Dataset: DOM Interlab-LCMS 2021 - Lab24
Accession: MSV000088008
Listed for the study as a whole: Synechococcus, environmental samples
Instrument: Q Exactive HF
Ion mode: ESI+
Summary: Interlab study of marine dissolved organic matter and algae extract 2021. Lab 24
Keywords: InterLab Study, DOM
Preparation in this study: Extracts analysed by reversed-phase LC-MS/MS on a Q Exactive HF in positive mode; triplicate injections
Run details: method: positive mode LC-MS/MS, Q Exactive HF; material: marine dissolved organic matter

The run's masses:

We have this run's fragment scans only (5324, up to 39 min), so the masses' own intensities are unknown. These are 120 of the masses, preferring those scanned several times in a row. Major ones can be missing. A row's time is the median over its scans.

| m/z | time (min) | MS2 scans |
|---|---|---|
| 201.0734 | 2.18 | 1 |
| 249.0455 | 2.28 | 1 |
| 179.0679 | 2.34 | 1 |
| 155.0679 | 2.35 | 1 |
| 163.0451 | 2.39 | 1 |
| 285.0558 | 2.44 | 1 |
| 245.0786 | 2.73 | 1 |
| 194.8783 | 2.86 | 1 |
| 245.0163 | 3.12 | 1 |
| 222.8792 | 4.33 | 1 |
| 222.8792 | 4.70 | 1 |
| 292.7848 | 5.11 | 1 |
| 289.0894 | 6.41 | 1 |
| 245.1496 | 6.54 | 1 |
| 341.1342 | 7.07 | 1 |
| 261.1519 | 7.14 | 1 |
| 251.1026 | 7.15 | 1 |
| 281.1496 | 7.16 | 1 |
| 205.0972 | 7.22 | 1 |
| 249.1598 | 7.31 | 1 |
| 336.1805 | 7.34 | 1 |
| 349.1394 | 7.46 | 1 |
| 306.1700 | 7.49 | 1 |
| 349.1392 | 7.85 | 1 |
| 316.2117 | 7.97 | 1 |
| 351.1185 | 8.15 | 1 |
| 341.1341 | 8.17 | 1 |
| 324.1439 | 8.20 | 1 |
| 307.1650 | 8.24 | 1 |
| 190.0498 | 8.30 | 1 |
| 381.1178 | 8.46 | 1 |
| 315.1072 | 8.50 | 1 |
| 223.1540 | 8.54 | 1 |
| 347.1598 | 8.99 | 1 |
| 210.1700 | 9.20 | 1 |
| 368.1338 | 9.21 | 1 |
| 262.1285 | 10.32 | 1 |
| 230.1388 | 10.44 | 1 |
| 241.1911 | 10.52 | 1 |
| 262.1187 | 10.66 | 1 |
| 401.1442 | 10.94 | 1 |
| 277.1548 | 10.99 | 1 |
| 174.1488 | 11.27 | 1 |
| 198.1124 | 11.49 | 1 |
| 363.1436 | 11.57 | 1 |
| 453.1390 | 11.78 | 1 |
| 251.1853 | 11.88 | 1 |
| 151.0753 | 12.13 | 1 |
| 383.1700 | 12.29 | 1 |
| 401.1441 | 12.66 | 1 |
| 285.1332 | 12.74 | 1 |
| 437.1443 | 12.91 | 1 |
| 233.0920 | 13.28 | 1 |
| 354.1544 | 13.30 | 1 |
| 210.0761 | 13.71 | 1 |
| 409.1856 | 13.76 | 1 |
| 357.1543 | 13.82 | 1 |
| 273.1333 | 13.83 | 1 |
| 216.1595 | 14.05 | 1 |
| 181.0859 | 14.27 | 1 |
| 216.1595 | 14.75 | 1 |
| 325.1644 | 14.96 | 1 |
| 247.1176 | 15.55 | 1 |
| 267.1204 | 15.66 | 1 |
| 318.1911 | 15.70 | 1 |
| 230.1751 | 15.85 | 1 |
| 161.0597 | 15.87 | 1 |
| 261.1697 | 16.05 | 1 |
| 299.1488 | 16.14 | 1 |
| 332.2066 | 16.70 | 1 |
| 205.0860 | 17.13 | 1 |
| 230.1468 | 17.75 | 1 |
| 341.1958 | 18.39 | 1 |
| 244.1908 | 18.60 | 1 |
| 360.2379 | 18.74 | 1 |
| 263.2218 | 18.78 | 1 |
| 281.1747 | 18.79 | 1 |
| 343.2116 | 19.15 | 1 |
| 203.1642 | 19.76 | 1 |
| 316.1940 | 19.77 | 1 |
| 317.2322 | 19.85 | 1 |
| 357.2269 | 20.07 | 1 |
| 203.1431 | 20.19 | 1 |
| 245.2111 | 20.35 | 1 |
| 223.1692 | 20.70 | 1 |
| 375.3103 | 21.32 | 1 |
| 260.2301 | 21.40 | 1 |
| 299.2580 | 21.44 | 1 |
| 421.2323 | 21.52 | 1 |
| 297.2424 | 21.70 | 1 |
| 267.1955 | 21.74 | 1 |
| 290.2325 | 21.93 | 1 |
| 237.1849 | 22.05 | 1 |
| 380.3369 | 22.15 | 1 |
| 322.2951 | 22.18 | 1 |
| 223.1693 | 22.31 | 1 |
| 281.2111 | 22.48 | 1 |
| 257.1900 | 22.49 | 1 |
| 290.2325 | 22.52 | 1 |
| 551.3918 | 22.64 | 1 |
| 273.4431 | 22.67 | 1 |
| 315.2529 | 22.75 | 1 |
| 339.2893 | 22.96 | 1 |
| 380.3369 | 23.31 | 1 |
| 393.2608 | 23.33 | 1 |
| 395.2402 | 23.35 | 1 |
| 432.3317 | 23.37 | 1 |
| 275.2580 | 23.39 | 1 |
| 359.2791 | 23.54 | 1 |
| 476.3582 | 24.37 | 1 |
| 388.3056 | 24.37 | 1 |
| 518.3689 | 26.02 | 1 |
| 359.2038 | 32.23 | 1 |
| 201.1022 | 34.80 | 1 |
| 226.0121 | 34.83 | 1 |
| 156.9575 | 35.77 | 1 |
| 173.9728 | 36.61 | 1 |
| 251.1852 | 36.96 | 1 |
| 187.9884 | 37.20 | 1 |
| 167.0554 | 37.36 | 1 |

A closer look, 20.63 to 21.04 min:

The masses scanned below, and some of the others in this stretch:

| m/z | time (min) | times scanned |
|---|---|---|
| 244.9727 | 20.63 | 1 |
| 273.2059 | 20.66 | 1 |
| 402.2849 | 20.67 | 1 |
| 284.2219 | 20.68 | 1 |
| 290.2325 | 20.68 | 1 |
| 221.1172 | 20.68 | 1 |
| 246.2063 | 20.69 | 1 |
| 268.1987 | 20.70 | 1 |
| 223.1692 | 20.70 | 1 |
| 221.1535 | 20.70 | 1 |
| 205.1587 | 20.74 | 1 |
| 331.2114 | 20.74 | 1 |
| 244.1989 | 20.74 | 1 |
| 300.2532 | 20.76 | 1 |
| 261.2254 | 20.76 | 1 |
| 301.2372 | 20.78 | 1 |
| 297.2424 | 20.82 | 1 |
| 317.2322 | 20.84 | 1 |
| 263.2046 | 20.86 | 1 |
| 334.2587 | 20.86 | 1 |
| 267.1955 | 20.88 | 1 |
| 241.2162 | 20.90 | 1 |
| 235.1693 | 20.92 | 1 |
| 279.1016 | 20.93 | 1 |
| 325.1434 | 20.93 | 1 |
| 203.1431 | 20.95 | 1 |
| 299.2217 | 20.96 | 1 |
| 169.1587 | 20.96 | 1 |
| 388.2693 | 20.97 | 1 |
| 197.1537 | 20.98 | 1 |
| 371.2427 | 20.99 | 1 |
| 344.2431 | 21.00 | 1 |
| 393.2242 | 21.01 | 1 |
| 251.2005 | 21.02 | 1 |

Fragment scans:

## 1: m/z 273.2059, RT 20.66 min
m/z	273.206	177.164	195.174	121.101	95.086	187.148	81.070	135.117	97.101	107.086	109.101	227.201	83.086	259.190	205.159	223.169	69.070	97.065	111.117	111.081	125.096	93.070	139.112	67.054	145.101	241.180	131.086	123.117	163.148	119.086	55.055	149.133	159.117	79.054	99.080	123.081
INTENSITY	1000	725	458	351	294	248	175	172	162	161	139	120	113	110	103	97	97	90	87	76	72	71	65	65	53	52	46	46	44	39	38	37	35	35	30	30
The ion is C15H29O4+. Likely class: Fatty Acyls.
Assigned peaks: 55.055 C4H7+; 67.054 C5H7+; 69.070 C5H9+; 79.054 C6H7+; 81.070 C6H9+ loss of C9H20O4; 83.086 C6H11+ loss of C9H18O4; 93.070 C7H9+; 95.086 C7H11+ loss of C8H18O4; 97.065 C6H9O+ loss of C9H20O3; 97.101 C7H13+ loss of C8H16O4; 99.080 C6H11O+ loss of C9H18O3; 107.086 C8H11+; 109.101 C8H13+ loss of C7H16O4; 111.081 C7H11O+ loss of C8H18O3; 111.117 C8H15+ loss of C7H14O4; 119.086 C9H11+; 121.101 C9H13+; 123.081 C8H11O+; 123.117 C9H15+ loss of C6H14O4; 125.096 C8H13O+ loss of C7H16O3; 131.086 C10H11+; 135.117 C10H15+; 139.112 C9H15O+ loss of C6H14O3; 145.101 C11H13+; 149.133 C11H17+; 159.117 C12H15+; 163.148 C12H19+; 177.164 C13H21+; 187.148 C14H19+; 195.174 C13H23O+ loss of C2H6O3; 205.159 C14H21O+; 223.169 C14H23O2+; 227.201 C14H27O2+ loss of CH2O2; 241.180 C14H25O3+ loss of CH4O; 259.190 C14H27O4+ loss of CH2; 273.206 precursor

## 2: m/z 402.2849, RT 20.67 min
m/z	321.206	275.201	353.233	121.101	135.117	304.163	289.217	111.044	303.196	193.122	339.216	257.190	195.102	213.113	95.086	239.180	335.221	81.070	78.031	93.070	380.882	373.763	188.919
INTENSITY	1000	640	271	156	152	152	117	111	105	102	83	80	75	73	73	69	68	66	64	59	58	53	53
Likely formula C21H36O6 ([M+NH4]+, ion C21H40NO6+).
Assigned peaks: 81.070 C6H9+; 93.070 C7H9+; 95.086 C7H11+; 111.044 C6H7O2+; 121.101 C9H13+; 135.117 C10H15+; 193.122 C12H17O2+; 195.102 C11H15O3+; 213.113 C11H17O4+ loss of C10H23NO2; 239.180 C18H23+; 257.190 C18H25O+; 275.201 C18H27O2+; 289.217 C19H29O2+; 303.196 C19H27O3+; 321.206 C19H29O4+; 335.221 C20H31O4+; 339.216 C19H31O5+; 353.233 C20H33O5+

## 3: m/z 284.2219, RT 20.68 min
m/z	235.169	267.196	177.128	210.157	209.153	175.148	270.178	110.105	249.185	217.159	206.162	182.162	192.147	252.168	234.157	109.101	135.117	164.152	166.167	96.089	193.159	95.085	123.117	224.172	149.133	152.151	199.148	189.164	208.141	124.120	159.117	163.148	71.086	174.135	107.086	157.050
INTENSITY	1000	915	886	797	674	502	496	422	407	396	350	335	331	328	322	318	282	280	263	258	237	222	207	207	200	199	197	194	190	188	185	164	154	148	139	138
Likely formula C16H26O3 ([M+NH4]+, ion C16H30NO3+).

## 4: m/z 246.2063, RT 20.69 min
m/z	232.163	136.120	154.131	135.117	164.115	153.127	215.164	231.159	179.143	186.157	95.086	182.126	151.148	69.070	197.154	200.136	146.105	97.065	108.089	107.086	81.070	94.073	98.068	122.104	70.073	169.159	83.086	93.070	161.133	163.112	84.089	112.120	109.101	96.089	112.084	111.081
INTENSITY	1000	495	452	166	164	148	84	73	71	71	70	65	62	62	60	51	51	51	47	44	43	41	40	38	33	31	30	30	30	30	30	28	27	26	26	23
Likely formula C13H24O3 ([M+NH4]+, ion C13H28NO3+). Much of the strong signal is not assigned to this ion.

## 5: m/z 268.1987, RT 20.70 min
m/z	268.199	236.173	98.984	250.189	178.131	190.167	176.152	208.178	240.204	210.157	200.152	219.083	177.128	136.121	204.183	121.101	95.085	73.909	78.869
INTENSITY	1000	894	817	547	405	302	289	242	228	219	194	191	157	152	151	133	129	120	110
Tentative composition C16H27O3+. What was isolated is the M+1 isotope of that ion.

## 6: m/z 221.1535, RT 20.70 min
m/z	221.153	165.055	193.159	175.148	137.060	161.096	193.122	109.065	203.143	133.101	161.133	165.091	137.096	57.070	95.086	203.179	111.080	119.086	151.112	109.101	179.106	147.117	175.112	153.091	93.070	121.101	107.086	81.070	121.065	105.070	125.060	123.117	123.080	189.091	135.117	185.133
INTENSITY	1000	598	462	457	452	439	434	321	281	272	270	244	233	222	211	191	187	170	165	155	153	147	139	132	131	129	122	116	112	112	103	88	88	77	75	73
The ion is C14H21O2+.
Assigned peaks: 57.070 C4H9+ loss of C10H12O2; 81.070 C6H9+ loss of C8H12O2; 93.070 C7H9+ loss of C7H12O2; 95.086 C7H11+ loss of C7H10O2; 105.070 C8H9+ loss of C6H12O2; 107.086 C8H11+ loss of C6H10O2; 109.065 C7H9O+ loss of C7H12O; 109.101 C8H13+ loss of C6H8O2; 111.080 C7H11O+ loss of C7H10O; 119.086 C9H11+ loss of C5H10O2; 121.065 C8H9O+ loss of C6H12O; 121.101 C9H13+ loss of C5H8O2; 123.080 C8H11O+ loss of C6H10O; 123.117 C9H15+ loss of C5H6O2; 125.060 C7H9O2+ loss of C7H12; 133.101 C10H13+ loss of C4H8O2; 135.117 C10H15+ loss of C4H6O2; 137.060 C8H9O2+ loss of C6H12; 137.096 C9H13O+ loss of C5H8O; 147.117 C11H15+ loss of C3H6O2; 151.112 C10H15O+ loss of C4H6O; 153.091 C9H13O2+ loss of C5H8; 161.096 C11H13O+ loss of C3H8O; 161.133 C12H17+ loss of C2H4O2; 165.091 C10H13O2+ loss of C4H8; 175.112 C12H15O+ loss of C2H6O; 175.148 C13H19+ loss of CH2O2; 179.106 C11H15O2+ loss of C3H6; 185.133 C14H17+ loss of 2 H2O; 193.122 C12H17O2+ loss of C2H4; 193.159 C13H21O+ loss of CO; 203.143 C14H19O+ loss of H2O; 221.153 precursor

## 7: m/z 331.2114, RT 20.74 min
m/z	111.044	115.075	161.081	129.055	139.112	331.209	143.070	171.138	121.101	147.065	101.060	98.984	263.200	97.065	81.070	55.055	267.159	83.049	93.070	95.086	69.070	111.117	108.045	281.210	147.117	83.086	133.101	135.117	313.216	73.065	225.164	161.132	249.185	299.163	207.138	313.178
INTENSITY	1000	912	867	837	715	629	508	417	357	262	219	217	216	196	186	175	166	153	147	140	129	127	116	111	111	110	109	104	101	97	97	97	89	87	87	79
Ranked ion formulas (unconfirmed): C17H31O6+ 0.87. If right, neutral C17H30O6, [M+H]+. Under C17H31O6+: assigned ions: 267.159 C15H23O4+, 249.185 C16H25O2+, 171.138 C10H19O2+, 161.132 C12H17+, 161.081 C7H13O4+, 147.117 C11H15+, 147.065 C6H11O4+, 143.070 C7H11O3+, 139.112 C9H15O+, 135.117 C10H15+, 133.101 C10H13+, 129.055 C6H9O3+, 121.101 C9H13+, 115.075 C6H11O2+, 111.117 C8H15+, 111.044 C6H7O2+, 101.060 C5H9O2+, 97.065 C6H9O+, 95.086 C7H11+, 93.070 C7H9+, 83.086 C6H11+, 83.049 C5H7O+, 81.070 C6H9+, 73.065 C4H9O+, 69.070 C5H9+, 55.055 C4H7+.

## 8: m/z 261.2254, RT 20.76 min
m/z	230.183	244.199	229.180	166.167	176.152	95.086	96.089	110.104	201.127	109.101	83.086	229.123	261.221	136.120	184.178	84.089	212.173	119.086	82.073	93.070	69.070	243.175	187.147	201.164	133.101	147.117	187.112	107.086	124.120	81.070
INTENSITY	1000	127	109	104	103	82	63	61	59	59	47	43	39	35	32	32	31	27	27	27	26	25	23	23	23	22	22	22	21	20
The ion is C14H30NO3+. What was isolated is the M+1 isotope of that ion.

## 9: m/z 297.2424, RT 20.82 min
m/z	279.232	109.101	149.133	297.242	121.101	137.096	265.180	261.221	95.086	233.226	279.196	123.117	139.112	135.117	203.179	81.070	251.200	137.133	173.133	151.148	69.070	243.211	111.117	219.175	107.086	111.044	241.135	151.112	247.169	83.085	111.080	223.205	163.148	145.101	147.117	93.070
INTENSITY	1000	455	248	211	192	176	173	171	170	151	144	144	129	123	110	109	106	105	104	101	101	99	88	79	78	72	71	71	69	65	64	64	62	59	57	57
The ion is C18H33O3+.
Assigned peaks: 69.070 C5H9+; 81.070 C6H9+; 83.085 C6H11+; 93.070 C7H9+; 95.086 C7H11+; 107.086 C8H11+ loss of C10H22O3; 109.101 C8H13+ loss of C10H20O3; 111.044 C6H7O2+ loss of C12H26O; 111.080 C7H11O+ loss of C11H22O2; 111.117 C8H15+ loss of C10H18O3; 121.101 C9H13+ loss of C9H20O3; 123.117 C9H15+ loss of C9H18O3; 135.117 C10H15+ loss of C8H18O3; 137.096 C9H13O+ loss of C9H20O2; 137.133 C10H17+ loss of C8H16O3; 139.112 C9H15O+ loss of C9H18O2; 145.101 C11H13+; 147.117 C11H15+; 149.133 C11H17+ loss of C7H16O3; 151.112 C10H15O+ loss of C8H18O2; 151.148 C11H19+ loss of C7H14O3; 163.148 C12H19+ loss of C6H14O3; 203.179 C15H23+; 219.175 C15H23O+; 223.205 C15H27O+ loss of C3H6O2; 233.226 C17H29+ loss of CH2O2 + H2O; 243.211 C18H27+ loss of 3 H2O; 251.200 C16H27O2+ loss of C2H6O; 261.221 C18H29O+ loss of 2 H2O; 279.232 C18H31O2+ loss of H2O; 297.242 precursor

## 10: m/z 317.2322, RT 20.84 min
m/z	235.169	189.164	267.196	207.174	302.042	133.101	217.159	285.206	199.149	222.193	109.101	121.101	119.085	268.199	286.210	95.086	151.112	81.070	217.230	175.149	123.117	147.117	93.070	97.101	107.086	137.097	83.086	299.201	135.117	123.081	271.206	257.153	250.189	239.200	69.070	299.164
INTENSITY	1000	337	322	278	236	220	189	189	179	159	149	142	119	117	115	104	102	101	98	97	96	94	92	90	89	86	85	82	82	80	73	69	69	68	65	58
Likely formula C17H32O5 ([M+H]+, ion C17H33O5+).
Assigned peaks: 69.070 C5H9+; 81.070 C6H9+; 83.086 C6H11+; 93.070 C7H9+; 95.086 C7H11+; 97.101 C7H13+; 107.086 C8H11+; 109.101 C8H13+; 119.085 C9H11+; 121.101 C9H13+; 123.081 C8H11O+; 123.117 C9H15+ loss of C8H18O5; 133.101 C10H13+; 135.117 C10H15+; 137.097 C9H13O+; 147.117 C11H15+; 151.112 C10H15O+; 189.164 C14H21+; 199.149 C15H19+; 207.174 C14H23O+; 217.159 C15H21O+; 235.169 C15H23O2+; 239.200 C15H27O2+ loss of C2H6O3; 267.196 C16H27O3+; 285.206 C16H29O4+ loss of CH4O

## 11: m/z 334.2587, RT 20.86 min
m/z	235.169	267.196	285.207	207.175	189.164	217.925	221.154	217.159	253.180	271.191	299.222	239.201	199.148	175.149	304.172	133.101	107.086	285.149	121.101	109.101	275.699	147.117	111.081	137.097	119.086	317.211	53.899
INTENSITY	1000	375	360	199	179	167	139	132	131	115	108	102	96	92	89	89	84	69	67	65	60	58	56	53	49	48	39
Comes out with scan 10, and together they fit one molecule, C17H32O5, as [M+H]+ there and [M+NH4]+ here. So this ion is probably C17H36NO5+.
Assigned peaks: 107.086 C8H11+; 109.101 C8H13+; 111.081 C7H11O+; 119.086 C9H11+; 121.101 C9H13+; 133.101 C10H13+; 137.097 C9H13O+; 147.117 C11H15+; 175.149 C13H19+; 189.164 C14H21+; 207.175 C14H23O+; 217.159 C15H21O+; 221.154 C14H21O2+; 235.169 C15H23O2+; 239.201 C15H27O2+; 253.180 C15H25O3+; 267.196 C16H27O3+; 271.191 C15H27O4+; 285.207 C16H29O4+; 299.222 C17H31O4+ loss of H2O + NH3

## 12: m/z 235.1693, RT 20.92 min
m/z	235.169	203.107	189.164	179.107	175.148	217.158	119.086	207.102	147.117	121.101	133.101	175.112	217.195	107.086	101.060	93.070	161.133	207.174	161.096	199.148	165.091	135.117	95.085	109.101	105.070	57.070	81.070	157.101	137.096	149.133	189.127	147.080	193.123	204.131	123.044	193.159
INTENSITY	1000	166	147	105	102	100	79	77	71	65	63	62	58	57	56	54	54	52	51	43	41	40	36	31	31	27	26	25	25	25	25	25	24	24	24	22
The ion is C15H23O2+.
Assigned peaks: 57.070 C4H9+ loss of C11H14O2; 81.070 C6H9+ loss of C9H14O2; 93.070 C7H9+ loss of C8H14O2; 95.085 C7H11+ loss of C8H12O2; 101.060 C5H9O2+ loss of C10H14; 105.070 C8H9+ loss of C7H14O2; 107.086 C8H11+ loss of C7H12O2; 109.101 C8H13+ loss of C7H10O2; 119.086 C9H11+ loss of C6H12O2; 121.101 C9H13+ loss of C6H10O2; 123.044 C7H7O2+ loss of C8H16; 133.101 C10H13+ loss of C5H10O2; 135.117 C10H15+ loss of C5H8O2; 137.096 C9H13O+ loss of C6H10O; 147.080 C10H11O+ loss of C5H12O; 147.117 C11H15+ loss of C4H8O2; 149.133 C11H17+ loss of C4H6O2; 157.101 C12H13+; 161.096 C11H13O+ loss of C4H10O; 161.133 C12H17+ loss of C3H6O2; 165.091 C10H13O2+ loss of C5H10; 175.112 C12H15O+ loss of C3H8O; 175.148 C13H19+ loss of C2H4O2; 179.107 C11H15O2+ loss of C4H8; 189.127 C13H17O+ loss of C2H6O; 189.164 C14H21+ loss of CH2O2; 193.123 C12H17O2+ loss of C3H6; 193.159 C13H21O+ loss of C2H2O; 199.148 C15H19+ loss of 2 H2O; 207.174 C14H23O+ loss of CO; 217.158 C15H21O+ loss of H2O; 235.169 precursor

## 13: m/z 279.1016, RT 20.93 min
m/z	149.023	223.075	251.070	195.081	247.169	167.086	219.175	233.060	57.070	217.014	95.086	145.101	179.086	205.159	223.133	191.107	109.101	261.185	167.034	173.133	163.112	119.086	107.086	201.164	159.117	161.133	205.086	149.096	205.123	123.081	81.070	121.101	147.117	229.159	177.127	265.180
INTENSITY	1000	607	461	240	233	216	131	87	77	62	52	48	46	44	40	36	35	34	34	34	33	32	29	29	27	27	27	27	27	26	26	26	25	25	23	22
The ion is C18H15O3+.
Assigned peaks: 149.023 C8H5O3+ loss of C10H10; 167.086 C13H11+ loss of C5H4O3; 179.086 C14H11+ loss of C4H4O3; 195.081 C14H11O+ loss of C4H4O2; 223.075 C15H11O2+ loss of C3H4O; 233.060 C16H9O2+ loss of C2H6O; 251.070 C16H11O3+ loss of C2H4

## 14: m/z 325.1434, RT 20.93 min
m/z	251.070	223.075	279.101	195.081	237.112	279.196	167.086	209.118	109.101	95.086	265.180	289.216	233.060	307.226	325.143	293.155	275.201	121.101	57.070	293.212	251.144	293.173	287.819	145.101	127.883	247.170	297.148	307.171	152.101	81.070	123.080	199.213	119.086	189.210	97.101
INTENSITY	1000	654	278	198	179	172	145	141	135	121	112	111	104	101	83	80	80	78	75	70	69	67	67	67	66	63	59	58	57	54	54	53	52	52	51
Losses from the precursor: C2H6O to 279.101. Ranked ion formulas (unconfirmed): C20H21O4+ 0.81. Under C20H21O4+: fragment formulas: 297.148 C19H21O3+, 279.101 C18H15O3+, 251.144 C18H19O+, 251.070 C16H11O3+, 237.112 C13H17O4+, 223.075 C15H11O2+, 209.118 C12H17O3+, 195.081 C14H11O+, 167.086 C13H11+, 145.101 C11H13+, 123.080 C8H11O+, 121.101 C9H13+, 119.086 C9H11+, 109.101 C8H13+, 97.101 C7H13+, 95.086 C7H11+, 81.070 C6H9+, 57.070 C4H9+.

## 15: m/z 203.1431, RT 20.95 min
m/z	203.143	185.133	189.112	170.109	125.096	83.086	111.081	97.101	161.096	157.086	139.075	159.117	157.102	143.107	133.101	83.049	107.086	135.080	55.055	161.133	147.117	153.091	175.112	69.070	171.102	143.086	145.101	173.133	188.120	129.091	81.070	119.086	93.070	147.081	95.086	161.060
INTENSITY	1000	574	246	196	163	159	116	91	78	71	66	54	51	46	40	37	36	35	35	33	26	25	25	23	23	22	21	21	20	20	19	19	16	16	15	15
The ion is C14H19O+.
Assigned peaks: 55.055 C4H7+ loss of C10H12O; 69.070 C5H9+ loss of C9H10O; 83.049 C5H7O+ loss of C9H12; 83.086 C6H11+ loss of C8H8O; 97.101 C7H13+ loss of C7H6O; 107.086 C8H11+ loss of C6H8O; 111.081 C7H11O+ loss of C7H8; 125.096 C8H13O+ loss of C6H6; 133.101 C10H13+ loss of C4H6O; 135.080 C9H11O+ loss of C5H8; 147.117 C11H15+ loss of C3H4O; 157.102 C12H13+ loss of C2H6O; 159.117 C12H15+ loss of C2H4O; 161.096 C11H13O+ loss of C3H6; 161.133 C12H17+ loss of C2H2O; 170.109 C13H14+•; 175.112 C12H15O+ loss of C2H4; 185.133 C14H17+ loss of H2O; 203.143 precursor

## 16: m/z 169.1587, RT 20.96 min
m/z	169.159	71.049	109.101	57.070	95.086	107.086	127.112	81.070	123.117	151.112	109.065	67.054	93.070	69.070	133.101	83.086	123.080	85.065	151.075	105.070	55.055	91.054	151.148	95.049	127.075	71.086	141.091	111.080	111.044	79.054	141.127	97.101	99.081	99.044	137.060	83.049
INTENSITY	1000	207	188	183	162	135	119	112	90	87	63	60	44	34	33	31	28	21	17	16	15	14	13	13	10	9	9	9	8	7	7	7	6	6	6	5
The ion is C11H21O+. May be an in-source fragment.
Assigned peaks: 55.055 C4H7+ loss of C7H14O; 57.070 C4H9+ loss of C7H12O; 67.054 C5H7+ loss of C6H14O; 69.070 C5H9+ loss of C6H12O; 71.049 C4H7O+ loss of C7H14; 71.086 C5H11+ loss of C6H10O; 81.070 C6H9+ loss of C5H12O; 83.086 C6H11+ loss of C5H10O; 85.065 C5H9O+ loss of C6H12; 95.086 C7H11+ loss of C4H10O; 107.086 C8H11+; 109.101 C8H13+ loss of C3H8O; 111.080 C7H11O+ loss of C4H10; 123.117 C9H15+ loss of C2H6O; 127.112 C8H15O+ loss of C3H6; 151.148 C11H19+ loss of H2O; 169.159 precursor

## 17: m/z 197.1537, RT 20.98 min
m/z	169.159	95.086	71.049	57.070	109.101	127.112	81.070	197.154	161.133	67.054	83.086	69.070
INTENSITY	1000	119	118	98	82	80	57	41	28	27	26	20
The ion is C12H21O2+.
Assigned peaks: 57.070 C4H9+ loss of C8H12O2; 71.049 C4H7O+ loss of C8H14O; 81.070 C6H9+ loss of C6H12O2; 95.086 C7H11+ loss of C5H10O2; 109.101 C8H13+ loss of C4H8O2; 127.112 C8H15O+ loss of C4H6O; 169.159 C11H21O+ loss of CO; 197.154 precursor

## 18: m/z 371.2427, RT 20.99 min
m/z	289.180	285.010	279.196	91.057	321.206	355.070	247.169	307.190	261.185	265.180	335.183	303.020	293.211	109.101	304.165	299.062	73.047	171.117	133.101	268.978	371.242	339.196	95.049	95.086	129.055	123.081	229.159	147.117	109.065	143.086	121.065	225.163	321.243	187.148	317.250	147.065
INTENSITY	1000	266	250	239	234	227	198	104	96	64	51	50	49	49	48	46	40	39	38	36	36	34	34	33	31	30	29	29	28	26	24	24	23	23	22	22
Likely formula C20H34O6 ([M+H]+, ion C20H35O6+).
Assigned peaks: 109.101 C8H13+; 261.185 C17H25O2+; 265.180 C16H25O3+ loss of C4H10O3; 279.196 C17H27O3+ loss of C3H8O3; 289.180 C18H25O3+; 293.211 C18H29O3+ loss of C2H6O3; 307.190 C18H27O4+; 321.206 C19H29O4+; 371.242 precursor

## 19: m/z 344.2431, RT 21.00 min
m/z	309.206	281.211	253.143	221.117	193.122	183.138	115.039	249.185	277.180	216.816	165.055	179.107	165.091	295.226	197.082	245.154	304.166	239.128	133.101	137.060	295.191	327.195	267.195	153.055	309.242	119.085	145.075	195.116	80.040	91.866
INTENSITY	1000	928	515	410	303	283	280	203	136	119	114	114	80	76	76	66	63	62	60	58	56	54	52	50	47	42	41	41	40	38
Likely formula C18H30O5 ([M+NH4]+, ion C18H34NO5+).
Assigned peaks: 115.039 C5H7O3+; 119.085 C9H11+; 133.101 C10H13+; 137.060 C8H9O2+; 153.055 C8H9O3+; 165.055 C9H9O3+; 165.091 C10H13O2+; 179.107 C11H15O2+; 183.138 C11H19O2+ loss of C7H15NO3; 245.154 C16H21O2+; 249.185 C16H25O2+; 267.195 C16H27O3+ loss of C2H7NO2; 277.180 C17H25O3+; 281.211 C17H29O3+ loss of CH5NO2; 295.191 C17H27O4+; 309.206 C18H29O4+ loss of H2O + NH3

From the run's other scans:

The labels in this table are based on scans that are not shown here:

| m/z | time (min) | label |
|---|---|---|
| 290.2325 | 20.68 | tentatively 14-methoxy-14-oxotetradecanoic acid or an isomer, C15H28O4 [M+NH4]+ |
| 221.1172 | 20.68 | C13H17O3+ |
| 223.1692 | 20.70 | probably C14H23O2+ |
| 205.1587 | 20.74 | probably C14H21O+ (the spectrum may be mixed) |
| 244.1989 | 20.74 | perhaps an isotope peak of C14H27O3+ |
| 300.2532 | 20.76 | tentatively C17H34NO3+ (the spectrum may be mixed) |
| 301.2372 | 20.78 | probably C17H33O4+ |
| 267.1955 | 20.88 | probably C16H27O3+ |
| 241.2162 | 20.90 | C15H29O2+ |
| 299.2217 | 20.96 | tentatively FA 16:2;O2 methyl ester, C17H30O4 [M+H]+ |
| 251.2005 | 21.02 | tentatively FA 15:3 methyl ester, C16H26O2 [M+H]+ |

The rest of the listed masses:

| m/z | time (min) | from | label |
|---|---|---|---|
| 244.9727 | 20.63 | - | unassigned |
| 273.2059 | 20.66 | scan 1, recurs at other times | C15H29O4+ (perhaps background, or a peak's tail) |
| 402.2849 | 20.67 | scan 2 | probably C21H36O6 [M+NH4]+ |
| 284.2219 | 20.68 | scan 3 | probably C16H26O3 [M+NH4]+ |
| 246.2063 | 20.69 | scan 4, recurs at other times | probably C13H24O3 [M+NH4]+ (the spectrum may be mixed) (perhaps background, or a peak's tail) |
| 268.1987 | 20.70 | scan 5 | perhaps an isotope peak of C16H27O3+ |
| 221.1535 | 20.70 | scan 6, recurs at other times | C14H21O2+ (perhaps background, or a peak's tail) |
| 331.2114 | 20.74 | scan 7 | unassigned |
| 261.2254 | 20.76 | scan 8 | perhaps an isotope peak of C14H30NO3+ |
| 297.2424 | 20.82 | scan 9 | C18H33O3+ |
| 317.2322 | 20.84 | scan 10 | probably C17H32O5 [M+H]+ |
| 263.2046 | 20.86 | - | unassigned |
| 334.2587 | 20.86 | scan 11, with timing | probably [M+NH4]+ of the molecule that gives 317.2322 (C17H32O5) |
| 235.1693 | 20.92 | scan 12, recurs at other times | C15H23O2+ (perhaps background, or a peak's tail) |
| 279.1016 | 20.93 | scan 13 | C18H15O3+ |
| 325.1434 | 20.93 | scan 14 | unassigned |
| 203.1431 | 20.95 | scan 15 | C14H19O+ |
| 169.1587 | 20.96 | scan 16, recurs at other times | C11H21O+ (perhaps background, or a peak's tail) |
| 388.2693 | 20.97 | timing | probably [M+NH4]+ of the molecule that gives 371.2427 (C20H34O6) |
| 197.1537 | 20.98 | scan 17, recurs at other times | C12H21O2+ (perhaps background, or a peak's tail) |
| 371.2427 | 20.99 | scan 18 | probably C20H34O6 [M+H]+ |
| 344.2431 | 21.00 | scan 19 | probably C18H30O5 [M+NH4]+ |
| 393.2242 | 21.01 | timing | probably [M+Na]+ of the molecule that gives 371.2427 (C20H34O6) |

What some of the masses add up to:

- At 20.84 min, 2 masses probably come from one molecule, C17H32O5: 317.2322 [M+H]+ and 334.2587 [M+NH4]+.
- At 20.99 min, 3 masses probably come from one molecule, C20H34O6: 371.2427 [M+H]+, 393.2242 [M+Na]+ and 388.2693 [M+NH4]+.